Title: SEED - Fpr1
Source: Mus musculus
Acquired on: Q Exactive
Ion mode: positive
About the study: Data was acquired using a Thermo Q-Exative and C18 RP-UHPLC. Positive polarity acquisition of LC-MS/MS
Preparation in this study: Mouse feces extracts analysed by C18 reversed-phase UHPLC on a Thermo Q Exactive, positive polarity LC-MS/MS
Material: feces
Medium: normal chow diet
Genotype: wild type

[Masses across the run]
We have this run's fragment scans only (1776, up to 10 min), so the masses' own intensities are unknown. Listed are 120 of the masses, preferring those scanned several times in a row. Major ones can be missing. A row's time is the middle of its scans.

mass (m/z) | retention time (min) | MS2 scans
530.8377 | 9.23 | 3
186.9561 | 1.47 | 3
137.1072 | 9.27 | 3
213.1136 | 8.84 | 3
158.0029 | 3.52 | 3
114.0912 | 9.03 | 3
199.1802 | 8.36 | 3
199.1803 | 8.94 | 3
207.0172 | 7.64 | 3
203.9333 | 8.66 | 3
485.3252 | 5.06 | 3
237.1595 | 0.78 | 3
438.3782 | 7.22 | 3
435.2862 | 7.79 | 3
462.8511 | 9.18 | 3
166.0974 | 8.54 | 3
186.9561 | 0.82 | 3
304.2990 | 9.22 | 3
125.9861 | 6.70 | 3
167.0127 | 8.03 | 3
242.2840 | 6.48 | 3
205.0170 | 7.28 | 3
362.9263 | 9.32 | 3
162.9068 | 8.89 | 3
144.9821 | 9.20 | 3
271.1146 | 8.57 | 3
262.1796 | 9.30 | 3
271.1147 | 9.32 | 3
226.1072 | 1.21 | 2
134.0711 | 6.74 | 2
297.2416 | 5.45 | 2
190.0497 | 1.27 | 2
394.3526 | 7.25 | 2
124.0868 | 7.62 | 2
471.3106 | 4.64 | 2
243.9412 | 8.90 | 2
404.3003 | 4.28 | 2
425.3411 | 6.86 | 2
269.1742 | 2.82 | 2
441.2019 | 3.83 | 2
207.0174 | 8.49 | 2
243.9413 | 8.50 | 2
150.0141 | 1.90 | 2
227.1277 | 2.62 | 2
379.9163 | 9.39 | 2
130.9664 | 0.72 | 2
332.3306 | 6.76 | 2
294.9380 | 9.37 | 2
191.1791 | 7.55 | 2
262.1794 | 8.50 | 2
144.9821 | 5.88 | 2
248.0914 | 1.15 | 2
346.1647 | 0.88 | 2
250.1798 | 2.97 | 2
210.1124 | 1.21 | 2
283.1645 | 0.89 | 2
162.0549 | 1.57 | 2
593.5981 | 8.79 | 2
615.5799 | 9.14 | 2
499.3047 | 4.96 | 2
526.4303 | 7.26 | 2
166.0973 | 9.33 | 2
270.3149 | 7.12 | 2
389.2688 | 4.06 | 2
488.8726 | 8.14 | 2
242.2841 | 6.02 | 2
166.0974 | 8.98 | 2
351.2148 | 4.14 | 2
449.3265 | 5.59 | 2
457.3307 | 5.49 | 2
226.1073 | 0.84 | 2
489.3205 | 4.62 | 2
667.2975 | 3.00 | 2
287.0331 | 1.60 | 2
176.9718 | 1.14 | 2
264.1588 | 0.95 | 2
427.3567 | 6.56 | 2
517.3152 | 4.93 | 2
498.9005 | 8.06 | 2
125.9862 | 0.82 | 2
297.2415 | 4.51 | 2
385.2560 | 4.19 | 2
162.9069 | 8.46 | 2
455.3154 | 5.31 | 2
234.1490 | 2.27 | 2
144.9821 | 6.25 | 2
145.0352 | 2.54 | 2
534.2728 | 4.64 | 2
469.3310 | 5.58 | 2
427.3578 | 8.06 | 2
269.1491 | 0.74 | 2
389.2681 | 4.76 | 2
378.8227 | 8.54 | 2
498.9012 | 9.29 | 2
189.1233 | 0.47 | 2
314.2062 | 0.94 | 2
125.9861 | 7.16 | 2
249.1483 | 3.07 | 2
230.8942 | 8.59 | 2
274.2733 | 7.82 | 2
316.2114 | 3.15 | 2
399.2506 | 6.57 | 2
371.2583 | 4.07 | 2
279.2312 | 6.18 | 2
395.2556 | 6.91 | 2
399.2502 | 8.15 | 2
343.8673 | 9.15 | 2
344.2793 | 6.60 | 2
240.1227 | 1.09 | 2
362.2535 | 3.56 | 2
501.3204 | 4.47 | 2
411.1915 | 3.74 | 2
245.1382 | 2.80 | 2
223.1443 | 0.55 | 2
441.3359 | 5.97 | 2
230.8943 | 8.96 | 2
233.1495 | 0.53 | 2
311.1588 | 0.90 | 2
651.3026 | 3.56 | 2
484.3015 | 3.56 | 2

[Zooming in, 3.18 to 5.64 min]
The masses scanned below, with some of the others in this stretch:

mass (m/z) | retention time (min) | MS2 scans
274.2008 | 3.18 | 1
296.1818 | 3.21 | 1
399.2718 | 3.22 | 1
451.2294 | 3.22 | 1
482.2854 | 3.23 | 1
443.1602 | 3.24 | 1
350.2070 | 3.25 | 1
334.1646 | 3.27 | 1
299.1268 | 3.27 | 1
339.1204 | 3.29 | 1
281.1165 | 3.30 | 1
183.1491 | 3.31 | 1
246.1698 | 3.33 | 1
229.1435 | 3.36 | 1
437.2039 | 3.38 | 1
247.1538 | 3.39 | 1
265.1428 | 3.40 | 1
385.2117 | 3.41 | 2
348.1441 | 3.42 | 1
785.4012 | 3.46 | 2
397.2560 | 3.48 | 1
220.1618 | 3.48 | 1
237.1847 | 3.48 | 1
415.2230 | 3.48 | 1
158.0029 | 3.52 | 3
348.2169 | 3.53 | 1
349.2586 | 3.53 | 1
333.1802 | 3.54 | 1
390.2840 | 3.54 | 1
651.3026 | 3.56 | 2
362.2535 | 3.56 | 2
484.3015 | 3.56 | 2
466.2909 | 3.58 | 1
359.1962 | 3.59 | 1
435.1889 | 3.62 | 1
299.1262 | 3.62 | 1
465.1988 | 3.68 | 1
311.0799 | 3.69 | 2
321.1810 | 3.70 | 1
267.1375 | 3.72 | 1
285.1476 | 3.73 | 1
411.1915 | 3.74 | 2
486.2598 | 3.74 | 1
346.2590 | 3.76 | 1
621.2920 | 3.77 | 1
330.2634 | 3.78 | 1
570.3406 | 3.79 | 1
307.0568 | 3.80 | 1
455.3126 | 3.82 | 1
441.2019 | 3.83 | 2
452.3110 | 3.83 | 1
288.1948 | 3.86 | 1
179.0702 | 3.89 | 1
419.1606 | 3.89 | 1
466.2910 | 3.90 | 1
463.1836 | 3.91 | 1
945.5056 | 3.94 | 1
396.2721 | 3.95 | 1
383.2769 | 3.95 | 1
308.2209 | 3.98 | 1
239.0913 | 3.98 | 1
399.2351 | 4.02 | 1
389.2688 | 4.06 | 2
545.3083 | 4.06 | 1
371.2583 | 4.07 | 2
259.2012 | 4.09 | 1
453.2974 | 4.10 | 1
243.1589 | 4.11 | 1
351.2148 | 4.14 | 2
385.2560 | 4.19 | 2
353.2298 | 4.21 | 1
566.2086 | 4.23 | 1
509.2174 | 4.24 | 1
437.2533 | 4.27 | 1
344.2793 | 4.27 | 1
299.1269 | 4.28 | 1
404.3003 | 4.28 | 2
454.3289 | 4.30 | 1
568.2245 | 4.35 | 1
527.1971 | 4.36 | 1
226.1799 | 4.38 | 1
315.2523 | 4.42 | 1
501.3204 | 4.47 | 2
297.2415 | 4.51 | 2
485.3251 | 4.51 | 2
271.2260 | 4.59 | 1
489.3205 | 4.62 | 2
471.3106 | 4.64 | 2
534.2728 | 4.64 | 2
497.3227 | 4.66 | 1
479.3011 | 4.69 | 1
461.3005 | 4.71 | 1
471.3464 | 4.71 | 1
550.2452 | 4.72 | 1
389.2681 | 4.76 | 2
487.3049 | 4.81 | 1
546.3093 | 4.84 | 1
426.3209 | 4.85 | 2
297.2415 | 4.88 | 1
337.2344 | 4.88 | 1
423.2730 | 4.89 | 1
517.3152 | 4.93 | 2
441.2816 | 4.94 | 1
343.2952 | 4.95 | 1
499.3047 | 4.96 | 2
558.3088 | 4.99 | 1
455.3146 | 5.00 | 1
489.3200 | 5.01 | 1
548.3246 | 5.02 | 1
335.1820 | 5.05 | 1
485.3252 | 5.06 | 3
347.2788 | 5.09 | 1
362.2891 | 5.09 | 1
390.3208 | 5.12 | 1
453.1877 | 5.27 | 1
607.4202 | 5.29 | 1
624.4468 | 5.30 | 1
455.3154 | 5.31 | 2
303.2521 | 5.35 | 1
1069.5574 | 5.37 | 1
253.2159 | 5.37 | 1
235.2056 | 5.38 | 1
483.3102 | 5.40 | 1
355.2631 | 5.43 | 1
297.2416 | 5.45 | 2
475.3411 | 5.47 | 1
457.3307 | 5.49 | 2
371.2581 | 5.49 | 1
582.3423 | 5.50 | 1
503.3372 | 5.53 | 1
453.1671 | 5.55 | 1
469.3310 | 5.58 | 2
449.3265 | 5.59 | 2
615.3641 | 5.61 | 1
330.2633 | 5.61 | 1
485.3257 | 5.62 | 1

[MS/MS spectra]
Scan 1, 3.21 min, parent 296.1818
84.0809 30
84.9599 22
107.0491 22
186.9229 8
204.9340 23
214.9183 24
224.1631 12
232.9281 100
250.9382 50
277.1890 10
Best ion formula, uncertain: C14H27NNaO4+. Another ion of the same compound would help confirm this. Much of the strong signal is not assigned to this ion.

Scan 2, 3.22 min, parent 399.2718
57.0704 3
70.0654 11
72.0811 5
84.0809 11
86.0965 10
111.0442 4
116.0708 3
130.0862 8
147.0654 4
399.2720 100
Low-mass fragments fit 130.0862 C6H12NO2+, 116.0708 C5H10NO2+, 111.0442 C6H7O2+, 86.0965 C5H12N+, 84.0809 C5H10N+, 72.0811 C4H10N+, 70.0654 C4H8N+, 57.0704 C4H9+.

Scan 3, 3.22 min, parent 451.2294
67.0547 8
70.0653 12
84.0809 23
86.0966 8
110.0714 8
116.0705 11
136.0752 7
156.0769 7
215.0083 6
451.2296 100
Low-mass fragments fit 156.0769 C6H10N3O2+, 116.0705 C5H10NO2+, 110.0714 C5H8N3+, 86.0966 C5H12N+, 84.0809 C5H10N+, 70.0653 C4H8N+, 67.0547 C5H7+.

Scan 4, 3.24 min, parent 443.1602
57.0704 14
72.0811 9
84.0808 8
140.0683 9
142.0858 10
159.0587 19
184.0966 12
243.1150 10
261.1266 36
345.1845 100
C16H32N2O8PS+; most likely C16H31N2O8PS as [M+H]+. No structure assigned. Estimated probability 0.91. Class: Carboxylic acids and derivatives.
Chance of each structure for C16H31N2O8PS [M+H]+:
CC(C)CC(=O)SCCNC(=O)CCNC(=O)C(O)C(C)(C)COP(=O)(O)O (in silico), p=6%
CCC(C)C(=O)SCCNC(=O)CCNC(=O)C(O)C(C)(C)COP(=O)(O)O (in silico), p=4%
CCCCC(=O)SCCNC(=O)CCNC(=O)C(O)C(C)(C)COP(=O)(O)O (in silico), p=3%
none of these, p=87%
Fragment ions:
57.0704 C4H9+
72.0811 C4H10N+
84.0808 C5H10N+
142.0858 C7H12NO2+
159.0587 C6H11N2OS+
184.0966 C9H14NO3+
243.1150 C12H20O3P+
261.1266 C11H21N2O3S+
345.1845 C16H29N2O4S+ loss of H3PO4

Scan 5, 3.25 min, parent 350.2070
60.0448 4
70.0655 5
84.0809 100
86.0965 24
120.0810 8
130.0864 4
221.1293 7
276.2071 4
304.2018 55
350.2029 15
Best ion formula, uncertain: C18H28N3O4+. Estimated probability 0.77.
Fragment ions:
60.0448 C2H6NO+
70.0655 C4H8N+
84.0809 C5H10N+
86.0965 C5H12N+
120.0810 C8H10N+
130.0864 C6H12NO2+
221.1293 C12H17N2O2+
276.2071 C16H26N3O+ loss of C2H2O3
304.2018 C17H26N3O2+ loss of CH2O2

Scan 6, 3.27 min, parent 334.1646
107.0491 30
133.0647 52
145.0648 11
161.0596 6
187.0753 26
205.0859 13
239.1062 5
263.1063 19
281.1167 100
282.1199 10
C18H24NO5+; most likely C18H20O5 as [M+NH4]+. No structure assigned. Estimated probability 0.99.
Fragment ions:
107.0491 C7H7O+
133.0647 C9H9O+
145.0648 C10H9O+
161.0596 C10H9O2+
187.0753 C12H11O2+
205.0859 C12H13O3+
239.1062 C16H15O2+
263.1063 C18H15O2+
281.1167 C18H17O3+ loss of 2 H2O + NH3

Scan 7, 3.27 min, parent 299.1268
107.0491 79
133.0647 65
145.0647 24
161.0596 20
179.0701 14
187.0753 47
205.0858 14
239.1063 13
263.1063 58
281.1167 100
Comes out with scan 6, and the two masses fit one molecule, C18H20O5, as [M+NH4]+ there and [M+H-H2O]+ here. Going by this scan only: [M+H]+ of Enterolactone (C18H18O4); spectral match. O=C1OCC(Cc2cccc(O)c2)C1Cc1cccc(O)c1 Stereochemistry is not determined. (Furanoid lignans).
Fragment ions:
107.0491 C7H7O+
133.0647 C9H9O+
145.0647 C10H9O+
161.0596 C10H9O2+
179.0701 C10H11O3+
187.0753 C12H11O2+
205.0858 C12H13O3+ loss of C6H6O
239.1063 C16H15O2+ loss of C2H4O2
263.1063 C18H15O2+ loss of 2 H2O
281.1167 C18H17O3+ loss of H2O

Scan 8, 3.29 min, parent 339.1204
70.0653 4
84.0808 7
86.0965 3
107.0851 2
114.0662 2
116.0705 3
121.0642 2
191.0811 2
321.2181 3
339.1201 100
Appears at about the same time as scan 6, and together they fit one molecule, C18H20O5, as [M+NH4]+ there and [M+Na]+ here. From this scan alone: Low-mass fragments fit 116.0705 C5H10NO2+, 114.0662 C4H8N3O+, 107.0851 C8H11+, 86.0965 C5H12N+, 84.0808 C5H10N+, 70.0653 C4H8N+.

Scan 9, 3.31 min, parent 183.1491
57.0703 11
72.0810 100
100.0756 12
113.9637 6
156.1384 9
Ion formula C10H19N2O+; adduct and structure open. Estimated probability 1.00.
Fragment ions:
57.0703 C4H9+
72.0810 C4H10N+
100.0756 C5H10NO+ loss of C5H9N
156.1384 C9H18NO+ loss of HCN

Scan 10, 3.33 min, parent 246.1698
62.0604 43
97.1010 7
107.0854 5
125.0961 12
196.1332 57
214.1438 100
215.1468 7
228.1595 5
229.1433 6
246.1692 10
Ion formula C12H24NO4+; adduct and structure open. Estimated probability 1.00.
Fragment ions:
62.0604 C2H8NO+
97.1010 C7H13+
107.0854 C8H11+
125.0961 C8H13O+
196.1332 C11H18NO2+
214.1438 C11H20NO3+ loss of CH4O
228.1595 C12H22NO3+ loss of H2O
229.1433 C12H21O4+ loss of NH3
246.1692 C12H24NO4+ precursor

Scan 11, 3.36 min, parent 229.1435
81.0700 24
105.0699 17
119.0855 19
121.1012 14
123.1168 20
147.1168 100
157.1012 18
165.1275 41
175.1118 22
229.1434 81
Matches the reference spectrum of FA 12:2;O2: C12H20O4, ion [M+H]+. Class: fatty acid.
Fragment ions:
81.0700 C6H9+
105.0699 C8H9+
119.0855 C9H11+
121.1012 C9H13+
123.1168 C9H15+
147.1168 C11H15+
157.1012 C12H13+
165.1275 C11H17O+ loss of CH2O2 + H2O
175.1118 C12H15O+ loss of 3 H2O
229.1434 C12H21O4+ precursor

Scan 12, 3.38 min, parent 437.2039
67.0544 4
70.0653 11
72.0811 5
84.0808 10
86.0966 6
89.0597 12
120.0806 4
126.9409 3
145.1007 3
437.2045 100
Low-mass fragments fit 145.1007 C11H13+, 120.0806 C8H10N+, 89.0597 C4H9O2+, 86.0966 C5H12N+, 84.0808 C5H10N+, 72.0811 C4H10N+, 70.0653 C4H8N+, 67.0544 C5H7+.

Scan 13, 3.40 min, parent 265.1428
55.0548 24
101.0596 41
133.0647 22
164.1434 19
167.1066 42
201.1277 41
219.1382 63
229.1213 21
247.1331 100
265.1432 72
Formula only (level 4): ion C15H21O4+; adduct uncertain.
Fragment ions:
55.0548 C4H7+
101.0596 C5H9O2+
133.0647 C9H9O+
167.1066 C10H15O2+ loss of C5H6O2
201.1277 C14H17O+ loss of CH2O2 + H2O
219.1382 C14H19O2+ loss of CH2O2
229.1213 C15H17O2+ loss of 2 H2O
247.1331 C15H19O3+ loss of H2O
265.1432 C15H21O4+ precursor

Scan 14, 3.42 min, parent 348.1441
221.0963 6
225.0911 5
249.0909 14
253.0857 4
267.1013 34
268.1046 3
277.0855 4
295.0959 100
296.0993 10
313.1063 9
Ion formula C18H22NO6+; adduct and structure open. Estimated probability 0.99.
Fragment ions:
221.0963 C16H13O+
225.0911 C15H13O2+
249.0909 C17H13O2+
253.0857 C16H13O3+
267.1013 C17H15O3+
277.0855 C18H13O3+
295.0959 C18H15O4+ loss of 2 H2O + NH3
313.1063 C18H17O5+ loss of H2O + NH3

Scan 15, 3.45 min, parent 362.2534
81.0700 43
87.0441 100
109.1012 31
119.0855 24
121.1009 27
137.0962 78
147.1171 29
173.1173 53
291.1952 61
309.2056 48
Ion formula C18H36NO6+; adduct and structure open. Estimated probability 1.00.
Fragment ions:
81.0700 C6H9+
87.0441 C4H7O2+
109.1012 C8H13+
119.0855 C9H11+
121.1009 C9H13+
137.0962 C9H13O+
147.1171 C11H15+
173.1173 C9H17O3+
291.1952 C18H27O3+
309.2056 C18H29O4+ loss of 2 H2O + NH3

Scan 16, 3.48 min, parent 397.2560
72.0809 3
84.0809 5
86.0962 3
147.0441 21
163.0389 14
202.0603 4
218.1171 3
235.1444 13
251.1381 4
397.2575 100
Low-mass fragments fit 86.0962 C5H12N+, 84.0809 C5H10N+, 72.0809 C4H10N+.

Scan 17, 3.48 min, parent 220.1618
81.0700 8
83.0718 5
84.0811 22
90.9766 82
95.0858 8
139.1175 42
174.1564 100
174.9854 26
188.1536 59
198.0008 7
Mass differences fit CH2O2 to 174.1564.

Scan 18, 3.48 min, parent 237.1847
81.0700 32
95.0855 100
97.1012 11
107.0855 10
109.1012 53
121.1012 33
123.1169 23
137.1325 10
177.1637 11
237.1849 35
C15H25O2+; most likely C15H24O2 as [M+H]+. No structure assigned. Estimated probability 0.87.
Fragment ions:
81.0700 C6H9+
95.0855 C7H11+
97.1012 C7H13+
107.0855 C8H11+
109.1012 C8H13+
121.1012 C9H13+
123.1169 C9H15+
137.1325 C10H17+
177.1637 C13H21+ loss of C2H4O2
237.1849 C15H25O2+ precursor

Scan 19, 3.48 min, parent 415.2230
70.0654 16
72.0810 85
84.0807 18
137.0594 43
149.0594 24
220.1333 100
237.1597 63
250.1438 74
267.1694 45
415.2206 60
C23H31N2O5+; most likely C23H30N2O5 as [M+H]+. No structure assigned. Estimated probability 0.95. Class: Phenols.
Chance of each structure for C23H30N2O5 [M+H]+:
COc1cc(CCC(=O)NCCCCNC(=O)CCc2ccc(O)cc2)ccc1O (in silico), p=20%
none of these, p=80%
Fragment ions:
70.0654 C4H8N+
72.0810 C4H10N+
84.0807 C5H10N+
137.0594 C8H9O2+
149.0594 C9H9O2+
220.1333 C13H18NO2+
237.1597 C13H21N2O2+
250.1438 C14H20NO3+
267.1694 C14H23N2O3+
415.2206 C23H31N2O5+ precursor

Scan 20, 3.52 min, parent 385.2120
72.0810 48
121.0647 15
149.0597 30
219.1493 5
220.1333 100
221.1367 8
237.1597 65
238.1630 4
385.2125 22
Ion formula C22H29N2O4+; adduct and structure open. Estimated probability 0.98.
Fragment ions:
72.0810 C4H10N+
121.0647 C8H9O+
149.0597 C9H9O2+
219.1493 C13H19N2O+
220.1333 C13H18NO2+
237.1597 C13H21N2O2+
385.2125 C22H29N2O4+ precursor

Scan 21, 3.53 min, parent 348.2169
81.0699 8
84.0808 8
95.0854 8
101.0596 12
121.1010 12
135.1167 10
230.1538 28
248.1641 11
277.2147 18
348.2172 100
Ion formula C20H30NO4+; adduct and structure open. Estimated probability 1.00.
Fragment ions:
81.0699 C6H9+
84.0808 C5H10N+
95.0854 C7H11+
101.0596 C5H9O2+
121.1010 C9H13+
135.1167 C10H15+
230.1538 C15H20NO+
248.1641 C15H22NO2+
348.2172 C20H30NO4+ precursor

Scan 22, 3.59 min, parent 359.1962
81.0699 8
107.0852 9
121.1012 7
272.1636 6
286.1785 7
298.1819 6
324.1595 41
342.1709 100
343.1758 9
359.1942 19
C20H27N2O4+; most likely C20H26N2O4 as [M+H]+. No structure assigned. This scan alone may not settle the call. Estimated probability 0.74.
Chance of each structure for C20H26N2O4 [M+H]+:
O=C(O)CCCCCCCC1NC(C(=O)O)Cc2c1[nH]c1ccccc21 (in silico), p=16%
none of these, p=84%
Fragment ions:
81.0699 C6H9+
107.0852 C8H11+
121.1012 C9H13+
272.1636 C17H22NO2+ loss of C3H5NO2
324.1595 C20H22NO3+ loss of H2O + NH3
342.1709 C20H24NO4+ loss of NH3
359.1942 C20H27N2O4+ precursor

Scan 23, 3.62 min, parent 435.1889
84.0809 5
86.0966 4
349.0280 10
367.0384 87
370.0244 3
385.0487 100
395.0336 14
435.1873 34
Best ion formula, uncertain: C23H28N2NaO5+. Another ion of the same compound would help confirm this. Much of the strong signal is not assigned to this ion.

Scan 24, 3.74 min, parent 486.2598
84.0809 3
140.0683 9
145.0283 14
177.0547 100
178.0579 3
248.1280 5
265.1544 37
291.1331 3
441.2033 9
Candidate ion formulas, none certain: C26H36N3O6+, score 0.29.

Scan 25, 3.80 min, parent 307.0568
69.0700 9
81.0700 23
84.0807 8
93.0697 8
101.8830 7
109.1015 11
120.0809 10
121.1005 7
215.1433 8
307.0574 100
Candidate ion formulas, none certain: C14H15N2O2S2+, score 0.83. The first would be C14H14N2O2S2 as [M+H]+. Under C14H15N2O2S2+: assigned product ions: 120.0809 C8H10N+, 93.0697 C7H9+, 84.0807 C5H10N+, 81.0700 C6H9+, 69.0700 C5H9+.

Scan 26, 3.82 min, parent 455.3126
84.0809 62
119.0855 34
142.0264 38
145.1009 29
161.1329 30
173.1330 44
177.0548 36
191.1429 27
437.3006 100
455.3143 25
Candidate ion formulas, none certain: C24H43N2O6+, score 0.46. Low-mass fragments fit 173.1330 C13H17+, 161.1329 C12H17+, 145.1009 C11H13+, 119.0855 C9H11+, 84.0809 C5H10N+.

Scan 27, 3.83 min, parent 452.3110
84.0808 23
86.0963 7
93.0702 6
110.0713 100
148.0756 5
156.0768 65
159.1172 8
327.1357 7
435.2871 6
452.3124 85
C24H42N3O5+; most likely C24H41N3O5 as [M+H]+. No structure assigned. This scan alone may not settle the call. Estimated probability 0.72.
Fragment ions:
84.0808 C5H10N+
86.0963 C5H12N+
93.0702 C7H9+
110.0713 C5H8N3+
148.0756 C9H10NO+
156.0768 C6H10N3O2+
159.1172 C12H15+
435.2871 C24H39N2O5+ loss of NH3
452.3124 C24H42N3O5+ precursor

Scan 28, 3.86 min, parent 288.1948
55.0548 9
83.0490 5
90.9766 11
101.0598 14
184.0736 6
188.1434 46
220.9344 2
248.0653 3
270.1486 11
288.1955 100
Candidate ion formulas, none certain: C18H26NO2+, score 0.28. Low-mass fragments fit 101.0598 C5H9O2+, 83.0490 C5H7O+, 55.0548 C4H7+.

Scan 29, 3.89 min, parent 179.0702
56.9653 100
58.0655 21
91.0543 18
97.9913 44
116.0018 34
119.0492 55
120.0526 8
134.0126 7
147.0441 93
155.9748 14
Ion formula C10H11O3+; adduct and structure open.

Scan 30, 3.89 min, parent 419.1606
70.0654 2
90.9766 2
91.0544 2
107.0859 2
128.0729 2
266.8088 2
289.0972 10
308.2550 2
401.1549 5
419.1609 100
C19H28N2NaO5S+; most likely C19H28N2O5S as [M+Na]+. No structure assigned. This scan alone may not settle the call. Estimated probability 0.90.
Chance of each structure for C19H28N2O5S [M+Na]+:
CC(C)(CO)C(O)C(=O)NCCC(=O)NCCSC(=O)Cc1ccccc1 (in silico), p=17%
none of these, p=83%
Fragment ions:
70.0654 C4H8N+
91.0544 C7H7+
107.0859 C8H11+
289.0972 C13H18N2NaO2S+
419.1609 C19H28N2NaO5S+ precursor

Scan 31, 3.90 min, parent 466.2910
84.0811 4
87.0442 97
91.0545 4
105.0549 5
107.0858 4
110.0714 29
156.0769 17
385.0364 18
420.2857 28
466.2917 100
Candidate ion formulas, none certain: C24H40N3O6+, score 0.76. The first would be C24H39N3O6 as [M+H]+. Under C24H40N3O6+: peaks explained: 420.2857 C23H38N3O4+, 156.0769 C6H10N3O2+, 110.0714 C5H8N3+, 107.0858 C8H11+, 105.0549 C4H9O3+, 91.0545 C7H7+, 87.0442 C4H7O2+, 84.0811 C5H10N+. Mass differences fit CH2O2 to 420.2857.

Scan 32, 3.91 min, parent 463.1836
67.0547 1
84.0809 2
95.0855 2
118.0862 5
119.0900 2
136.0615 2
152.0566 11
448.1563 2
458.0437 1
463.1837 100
Likely Diferuloyl putrescine, COc1cc(C=CC(=O)NCCCCNC(=O)C=Cc2ccc(O)c(OC)c2)ccc1O (C24H28N2O6, [M+Na]+). Estimated probability 0.89. Class: Cinnamic acids and derivatives. Another ion of the same compound would help confirm this.
Fragment ions:
67.0547 C5H7+
84.0809 C5H10N+
95.0855 C7H11+
118.0862 C5H12NO2+
463.1837 C24H28N2NaO6+ precursor

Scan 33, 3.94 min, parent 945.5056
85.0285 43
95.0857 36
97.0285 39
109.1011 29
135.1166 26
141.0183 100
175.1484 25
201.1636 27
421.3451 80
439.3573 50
C47H77O19+; most likely C47H76O19 as [M+H]+. No structure assigned. Estimated probability 0.98.
Chance of each structure for C47H76O19 [M+H]+:
Kudzusaponin SA2, CC1(C)CC2C3=CCC4C5(C)CCC(OC6OC(C(=O)O)C(O)C(O)C6OC6OC(CO)C(O)C(O)C6O)C(C)(CO)C5CCC4(C)C3(C)CCC2(C)C(OC2OCC(O)C(O)C2O)C1O, p=15%
none of these, p=85%
Fragment ions:
85.0285 C4H5O2+
95.0857 C7H11+
97.0285 C5H5O2+
109.1011 C8H13+
135.1166 C10H15+
141.0183 C6H5O4+
175.1484 C13H19+
201.1636 C15H21+
421.3451 C30H45O+
439.3573 C30H47O2+

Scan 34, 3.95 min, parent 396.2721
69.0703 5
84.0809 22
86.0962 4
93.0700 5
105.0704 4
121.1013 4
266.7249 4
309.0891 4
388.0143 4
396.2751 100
Candidate ion formulas, none certain: C26H38NS+, score 0.11. Low-mass fragments fit 121.1013 C9H13+, 105.0704 C8H9+, 93.0700 C7H9+, 86.0962 C5H12N+, 84.0809 C5H10N+, 69.0703 C5H9+.

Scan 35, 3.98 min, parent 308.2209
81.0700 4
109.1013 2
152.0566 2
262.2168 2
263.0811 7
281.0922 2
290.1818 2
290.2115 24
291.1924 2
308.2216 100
C18H30NO3+; most likely C18H29NO3 as [M+H]+. No structure assigned. Estimated probability 0.76.
Fragment ions:
81.0700 C6H9+
109.1013 C8H13+
262.2168 C17H28NO+ loss of CH2O2
290.2115 C18H28NO2+ loss of H2O
308.2216 C18H30NO3+ precursor

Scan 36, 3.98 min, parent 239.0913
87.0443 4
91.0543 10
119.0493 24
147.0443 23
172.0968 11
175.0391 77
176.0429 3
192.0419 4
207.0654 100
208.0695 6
Likely Methyl sinapate, COC(=O)C=Cc1cc(OC)c(O)c(OC)c1 (C12H14O5, [M+H]+). Estimated probability 0.75. Class: Cinnamic acids and derivatives.
Chance of each structure for C12H14O5 [M+H]+:
Methyl sinapate, COC(=O)C=Cc1cc(OC)c(O)c(OC)c1, p=75%
methyl 5-hydroxy-4-methoxy-2-(1-methoxyethenyl)benzoate, C=C(OC)c1cc(OC)c(O)cc1C(=O)OC, p=7%
none of these, p=18%
Fragment ions:
91.0543 C7H7+ benzyl/tropylium
119.0493 C8H7O+
147.0443 C9H7O2+ coumaroyl acylium
175.0391 C10H7O3+
207.0654 C11H11O4+ loss of CH4O

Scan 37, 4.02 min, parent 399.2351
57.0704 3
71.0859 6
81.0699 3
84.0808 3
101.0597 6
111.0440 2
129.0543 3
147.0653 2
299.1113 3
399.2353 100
Low-mass fragments fit 111.0440 C6H7O2+, 101.0597 C5H9O2+, 84.0808 C5H10N+, 81.0699 C6H9+, 71.0859 C5H11+, 57.0704 C4H9+.

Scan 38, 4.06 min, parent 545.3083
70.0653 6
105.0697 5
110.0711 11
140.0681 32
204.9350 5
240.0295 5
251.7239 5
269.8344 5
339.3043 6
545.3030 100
Low-mass fragments fit 110.0711 C5H8N3+, 105.0697 C8H9+, 70.0653 C4H8N+.

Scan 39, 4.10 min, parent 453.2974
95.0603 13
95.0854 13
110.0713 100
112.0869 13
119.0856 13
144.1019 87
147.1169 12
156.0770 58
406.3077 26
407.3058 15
Best ion formula, uncertain: C29H41O4+. This scan alone may not settle the call.

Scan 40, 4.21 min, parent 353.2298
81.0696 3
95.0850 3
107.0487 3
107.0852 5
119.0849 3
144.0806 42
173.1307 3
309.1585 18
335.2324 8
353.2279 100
Best ion formula, uncertain: C18H34NaO5+.

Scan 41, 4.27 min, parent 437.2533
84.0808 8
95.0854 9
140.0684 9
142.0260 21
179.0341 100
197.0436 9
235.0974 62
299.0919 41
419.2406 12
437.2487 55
Low-mass fragments fit 95.0854 C7H11+, 84.0808 C5H10N+.

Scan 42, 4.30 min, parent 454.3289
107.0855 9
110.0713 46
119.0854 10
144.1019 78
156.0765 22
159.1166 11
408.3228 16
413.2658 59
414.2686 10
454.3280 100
Mass differences fit CH2O2 to 408.3228. Low-mass fragments fit 159.1166 C12H15+, 156.0765 C6H10N3O2+, 144.1019 C7H14NO2+, 119.0854 C9H11+, 110.0713 C5H8N3+, 107.0855 C8H11+.

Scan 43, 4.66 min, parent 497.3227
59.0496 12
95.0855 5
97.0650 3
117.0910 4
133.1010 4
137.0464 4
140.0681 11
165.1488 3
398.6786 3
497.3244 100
Low-mass fragments fit 133.1010 C10H13+, 117.0910 C6H13O2+, 97.0650 C6H9O+, 95.0855 C7H11+, 59.0496 C3H7O+.

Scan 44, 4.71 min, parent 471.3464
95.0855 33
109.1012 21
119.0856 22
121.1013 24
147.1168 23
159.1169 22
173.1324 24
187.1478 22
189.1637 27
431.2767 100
C30H47O4+; most likely C30H46O4 as [M+H]+. No structure assigned. Estimated probability 0.71. Class: Prenol lipids.
Fragment ions:
95.0855 C7H11+
109.1012 C8H13+
119.0856 C9H11+
121.1013 C9H13+
147.1168 C11H15+
159.1169 C12H15+
173.1324 C13H17+
187.1478 C14H19+
189.1637 C14H21+

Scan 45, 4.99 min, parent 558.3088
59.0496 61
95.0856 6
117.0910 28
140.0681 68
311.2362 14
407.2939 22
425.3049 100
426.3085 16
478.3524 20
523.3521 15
Mass differences fit SO3 to 478.3524. Low-mass fragments fit 117.0910 C6H13O2+, 95.0856 C7H11+, 59.0496 C3H7O+.

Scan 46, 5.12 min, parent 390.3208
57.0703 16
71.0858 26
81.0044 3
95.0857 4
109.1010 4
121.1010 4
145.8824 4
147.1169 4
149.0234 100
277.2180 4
C21H44NO5+; most likely C21H40O5 as [M+NH4]+. No structure assigned.

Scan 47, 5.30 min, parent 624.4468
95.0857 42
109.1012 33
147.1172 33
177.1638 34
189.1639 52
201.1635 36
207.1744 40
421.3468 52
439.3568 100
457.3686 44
C35H62NO8+; most likely C35H58O8 as [M+NH4]+. No structure assigned. Estimated probability 0.99. Class: Prenol lipids.
Chance of each structure for C35H58O8 [M+NH4]+:
CC1(C)CC2C3=CCC4C5(C)CCC(O)C(C)(CO)C5CCC4(C)C3(C)CCC2(C)C(OC2OCC(O)C(O)C2O)C1O, p=13%
CC1(C)CC2C3=CCC4C5(C)CCC(O)C(C)(CO)C5CCC4(C)C3(C)CCC2(C)C(O)C1OC1OCC(O)C(O)C1O, p=5%
none of these, p=82%
Fragment ions:
95.0857 C7H11+
109.1012 C8H13+
147.1172 C11H15+
177.1638 C13H21+
189.1639 C14H21+
201.1635 C15H21+
207.1744 C14H23O+
457.3686 C30H49O3+

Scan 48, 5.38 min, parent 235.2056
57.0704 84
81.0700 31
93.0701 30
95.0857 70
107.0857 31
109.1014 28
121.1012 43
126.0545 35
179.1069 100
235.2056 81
Ion formula C16H27O+; adduct and structure open. Estimated probability 0.99.
Fragment ions:
57.0704 C4H9+
81.0700 C6H9+
93.0701 C7H9+
95.0857 C7H11+
107.0857 C8H11+
109.1014 C8H13+
121.1012 C9H13+
235.2056 C16H27O+ precursor

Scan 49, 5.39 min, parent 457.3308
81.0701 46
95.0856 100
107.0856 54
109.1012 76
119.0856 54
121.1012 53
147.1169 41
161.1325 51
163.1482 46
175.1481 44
Ion formula C29H45O4+; adduct and structure open. This scan alone may not settle the call. Estimated probability 0.98.
Fragment ions:
81.0701 C6H9+
95.0856 C7H11+
107.0856 C8H11+
109.1012 C8H13+
119.0856 C9H11+
121.1012 C9H13+
147.1169 C11H15+
161.1325 C12H17+
163.1482 C12H19+
175.1481 C13H19+

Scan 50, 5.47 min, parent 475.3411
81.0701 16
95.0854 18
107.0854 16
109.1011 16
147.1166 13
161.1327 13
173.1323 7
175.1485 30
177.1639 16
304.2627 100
Ion formula C29H47O5+; adduct and structure open. Another ion of the same compound would help confirm this. Estimated probability 0.92.
Fragment ions:
81.0701 C6H9+
95.0854 C7H11+
107.0854 C8H11+
109.1011 C8H13+
147.1166 C11H15+
161.1327 C12H17+
173.1323 C13H17+
175.1485 C13H19+
177.1639 C13H21+

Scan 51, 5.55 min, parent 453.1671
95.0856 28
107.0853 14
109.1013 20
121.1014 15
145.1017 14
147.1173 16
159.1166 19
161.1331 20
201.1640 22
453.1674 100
Low-mass fragments fit 161.1331 C12H17+, 159.1166 C12H15+, 147.1173 C11H15+, 145.1017 C11H13+, 121.1014 C9H13+, 109.1013 C8H13+, 107.0853 C8H11+, 95.0856 C7H11+.

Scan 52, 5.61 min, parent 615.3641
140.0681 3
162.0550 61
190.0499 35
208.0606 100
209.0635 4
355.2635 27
Best ion formula, uncertain: C34H51N2O8+. Estimated probability 0.65. Class: Steroids and steroid derivatives.
Fragment ions:
162.0550 C9H8NO2+
190.0499 C10H8NO3+
208.0606 C10H10NO4+
355.2635 C24H35O2+

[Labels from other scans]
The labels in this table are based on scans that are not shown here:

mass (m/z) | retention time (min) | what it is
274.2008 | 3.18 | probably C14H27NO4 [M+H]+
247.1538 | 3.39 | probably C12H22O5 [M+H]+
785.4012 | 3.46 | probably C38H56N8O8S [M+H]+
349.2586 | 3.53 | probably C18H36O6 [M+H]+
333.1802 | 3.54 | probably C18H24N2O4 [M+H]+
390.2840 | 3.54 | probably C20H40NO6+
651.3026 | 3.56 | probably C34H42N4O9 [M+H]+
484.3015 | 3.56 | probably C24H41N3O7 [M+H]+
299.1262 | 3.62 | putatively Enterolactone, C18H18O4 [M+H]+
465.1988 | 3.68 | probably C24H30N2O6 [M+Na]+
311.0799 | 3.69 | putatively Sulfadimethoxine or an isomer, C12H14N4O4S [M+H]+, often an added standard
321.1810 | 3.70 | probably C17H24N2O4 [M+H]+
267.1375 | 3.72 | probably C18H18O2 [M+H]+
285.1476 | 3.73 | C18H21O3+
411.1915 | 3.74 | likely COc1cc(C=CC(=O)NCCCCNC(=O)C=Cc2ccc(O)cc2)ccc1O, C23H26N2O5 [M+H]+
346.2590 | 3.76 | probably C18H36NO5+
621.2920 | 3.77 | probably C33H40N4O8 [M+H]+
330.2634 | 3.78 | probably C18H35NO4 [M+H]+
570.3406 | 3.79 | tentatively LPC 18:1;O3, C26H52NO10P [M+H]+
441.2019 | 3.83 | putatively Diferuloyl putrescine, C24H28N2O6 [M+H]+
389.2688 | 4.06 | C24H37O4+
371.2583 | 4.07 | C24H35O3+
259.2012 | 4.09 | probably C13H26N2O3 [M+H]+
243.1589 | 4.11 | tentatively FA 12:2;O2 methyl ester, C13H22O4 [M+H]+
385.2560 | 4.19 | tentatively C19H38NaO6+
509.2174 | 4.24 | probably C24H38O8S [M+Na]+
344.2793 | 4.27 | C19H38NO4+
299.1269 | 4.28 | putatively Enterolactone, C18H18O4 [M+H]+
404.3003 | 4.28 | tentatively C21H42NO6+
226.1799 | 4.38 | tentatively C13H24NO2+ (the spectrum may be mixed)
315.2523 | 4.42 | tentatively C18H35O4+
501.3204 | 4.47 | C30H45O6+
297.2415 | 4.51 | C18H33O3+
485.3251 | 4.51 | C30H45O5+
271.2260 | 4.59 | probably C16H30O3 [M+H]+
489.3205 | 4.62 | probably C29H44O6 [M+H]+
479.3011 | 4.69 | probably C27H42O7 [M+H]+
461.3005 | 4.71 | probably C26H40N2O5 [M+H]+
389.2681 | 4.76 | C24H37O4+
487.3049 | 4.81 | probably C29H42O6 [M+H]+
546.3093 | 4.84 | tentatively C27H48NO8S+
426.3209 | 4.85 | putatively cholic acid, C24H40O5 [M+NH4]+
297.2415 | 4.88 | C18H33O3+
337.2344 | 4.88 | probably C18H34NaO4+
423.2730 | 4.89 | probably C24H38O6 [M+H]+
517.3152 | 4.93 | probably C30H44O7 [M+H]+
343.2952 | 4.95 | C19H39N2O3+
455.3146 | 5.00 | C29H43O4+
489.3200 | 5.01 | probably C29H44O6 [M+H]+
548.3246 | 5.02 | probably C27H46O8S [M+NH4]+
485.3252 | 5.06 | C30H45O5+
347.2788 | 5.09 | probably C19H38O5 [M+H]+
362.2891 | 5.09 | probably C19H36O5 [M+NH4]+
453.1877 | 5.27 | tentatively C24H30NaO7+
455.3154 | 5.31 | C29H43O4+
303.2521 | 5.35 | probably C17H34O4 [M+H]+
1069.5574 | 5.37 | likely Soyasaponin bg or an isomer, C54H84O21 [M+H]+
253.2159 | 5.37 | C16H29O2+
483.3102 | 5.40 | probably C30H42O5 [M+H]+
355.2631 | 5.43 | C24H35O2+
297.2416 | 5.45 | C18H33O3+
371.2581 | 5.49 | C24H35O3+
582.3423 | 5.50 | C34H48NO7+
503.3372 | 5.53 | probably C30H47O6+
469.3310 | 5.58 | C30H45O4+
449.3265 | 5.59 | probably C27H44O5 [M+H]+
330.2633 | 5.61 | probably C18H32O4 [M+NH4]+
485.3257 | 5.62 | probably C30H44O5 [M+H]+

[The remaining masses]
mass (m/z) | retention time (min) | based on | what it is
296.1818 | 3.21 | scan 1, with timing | probably [M+Na]+ of the molecule that gives 274.2008 (C14H27NO4)
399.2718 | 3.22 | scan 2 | unlabelled
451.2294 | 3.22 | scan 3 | unlabelled
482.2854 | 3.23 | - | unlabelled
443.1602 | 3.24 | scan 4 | probably C16H31N2O8PS [M+H]+
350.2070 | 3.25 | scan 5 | tentatively C18H28N3O4+
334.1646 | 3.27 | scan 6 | probably C18H20O5 [M+NH4]+
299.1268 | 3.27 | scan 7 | putatively Enterolactone, C18H18O4 [M+H]+
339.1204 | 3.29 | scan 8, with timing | probably [M+Na]+ of the molecule that gives 334.1646 (C18H20O5)
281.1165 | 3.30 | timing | probably [M+H-H2O]+ of the molecule that gives 299.1268 (putatively Enterolactone)
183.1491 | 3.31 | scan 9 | C10H19N2O+
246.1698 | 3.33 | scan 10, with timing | probably [M+NH4]+ of the molecule that gives 229.1435 (putatively FA 12:2;O2)
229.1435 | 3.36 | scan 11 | putatively FA 12:2;O2, C12H20O4 [M+H]+
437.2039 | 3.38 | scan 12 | unlabelled
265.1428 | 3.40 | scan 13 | C15H21O4+
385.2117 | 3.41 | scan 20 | C22H29N2O4+
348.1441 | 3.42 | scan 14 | C18H22NO6+
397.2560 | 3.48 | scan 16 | unlabelled
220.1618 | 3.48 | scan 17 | unlabelled
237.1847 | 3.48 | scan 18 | probably C15H24O2 [M+H]+
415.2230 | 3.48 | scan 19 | probably C23H30N2O5 [M+H]+
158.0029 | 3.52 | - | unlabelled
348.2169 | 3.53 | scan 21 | C20H30NO4+
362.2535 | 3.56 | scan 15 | C18H36NO6+
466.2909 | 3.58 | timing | probably [M+H-H2O]+ of the molecule that gives 484.3015 (C24H41N3O7)
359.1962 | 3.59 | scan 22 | probably C20H26N2O4 [M+H]+
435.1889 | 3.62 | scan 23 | tentatively C23H28N2NaO5+ (the spectrum may be mixed)
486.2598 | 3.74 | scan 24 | unlabelled
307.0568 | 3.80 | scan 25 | unlabelled
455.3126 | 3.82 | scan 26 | unlabelled
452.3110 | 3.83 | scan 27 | probably C24H41N3O5 [M+H]+
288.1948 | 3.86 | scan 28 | unlabelled
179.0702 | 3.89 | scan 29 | probably C10H11O3+
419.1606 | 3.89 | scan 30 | probably C19H28N2O5S [M+Na]+
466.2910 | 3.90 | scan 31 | unlabelled
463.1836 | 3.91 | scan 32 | likely Diferuloyl putrescine, C24H28N2O6 [M+Na]+
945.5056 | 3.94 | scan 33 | probably C47H76O19 [M+H]+
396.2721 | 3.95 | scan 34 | unlabelled
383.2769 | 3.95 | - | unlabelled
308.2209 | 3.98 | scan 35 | probably C18H29NO3 [M+H]+
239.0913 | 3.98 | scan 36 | likely Methyl sinapate, C12H14O5 [M+H]+
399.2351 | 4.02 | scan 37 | unlabelled
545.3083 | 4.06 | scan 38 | unlabelled
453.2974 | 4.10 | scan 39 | tentatively C29H41O4+
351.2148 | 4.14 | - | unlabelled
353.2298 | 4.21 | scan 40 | tentatively C18H34NaO5+
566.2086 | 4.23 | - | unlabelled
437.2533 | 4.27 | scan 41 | unlabelled
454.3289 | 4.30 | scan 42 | unlabelled
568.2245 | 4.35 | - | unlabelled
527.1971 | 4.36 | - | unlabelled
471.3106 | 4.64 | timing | probably [M+H-H2O]+ of the molecule that gives 489.3205 (C29H44O6)
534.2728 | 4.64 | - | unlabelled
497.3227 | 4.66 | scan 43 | unlabelled
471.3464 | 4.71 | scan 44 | probably C30H46O4 [M+H]+
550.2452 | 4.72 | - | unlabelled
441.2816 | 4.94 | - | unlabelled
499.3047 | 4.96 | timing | probably [M+H-H2O]+ of the molecule that gives 517.3152 (C30H44O7)
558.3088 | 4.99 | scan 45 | unlabelled
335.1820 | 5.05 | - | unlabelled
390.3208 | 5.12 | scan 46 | probably C21H40O5 [M+NH4]+
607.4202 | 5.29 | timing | probably [M+H]+ of the molecule that gives 624.4468 (C35H58O8)
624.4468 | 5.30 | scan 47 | probably C35H58O8 [M+NH4]+
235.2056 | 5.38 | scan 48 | C16H27O+
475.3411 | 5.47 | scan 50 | probably C29H47O5+
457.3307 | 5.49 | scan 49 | probably C29H45O4+
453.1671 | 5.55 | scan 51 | unlabelled
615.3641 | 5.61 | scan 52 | tentatively C34H51N2O8+

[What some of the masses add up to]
- At 3.18 min, 2 masses probably come from one molecule, C14H27NO4: 274.2008 [M+H]+ and 296.1818 [M+Na]+.
- At 3.27 min, 2 masses probably come from one molecule, C18H20O5: 334.1646 [M+NH4]+ and 339.1204 [M+Na]+.
- At 3.27 min, 2 masses probably come from one molecule, putatively Enterolactone (C18H18O4): 299.1268 [M+H]+ and 281.1165 [M+H-H2O]+.
- At 3.36 min, 2 masses probably come from one molecule, putatively FA 12:2;O2 (C12H20O4): 229.1435 [M+H]+ and 246.1698 [M+NH4]+.
- At 3.56 min, 2 masses probably come from one molecule, C24H41N3O7: 484.3015 [M+H]+ and 466.2909 [M+H-H2O]+.
- At 4.62 min, 2 masses probably come from one molecule, C29H44O6: 489.3205 [M+H]+ and 471.3106 [M+H-H2O]+.
- At 4.93 min, 2 masses probably come from one molecule, C30H44O7: 517.3152 [M+H]+ and 499.3047 [M+H-H2O]+.
- At 5.30 min, 2 masses probably come from one molecule, C35H58O8: 624.4468 [M+NH4]+ and 607.4202 [M+H]+.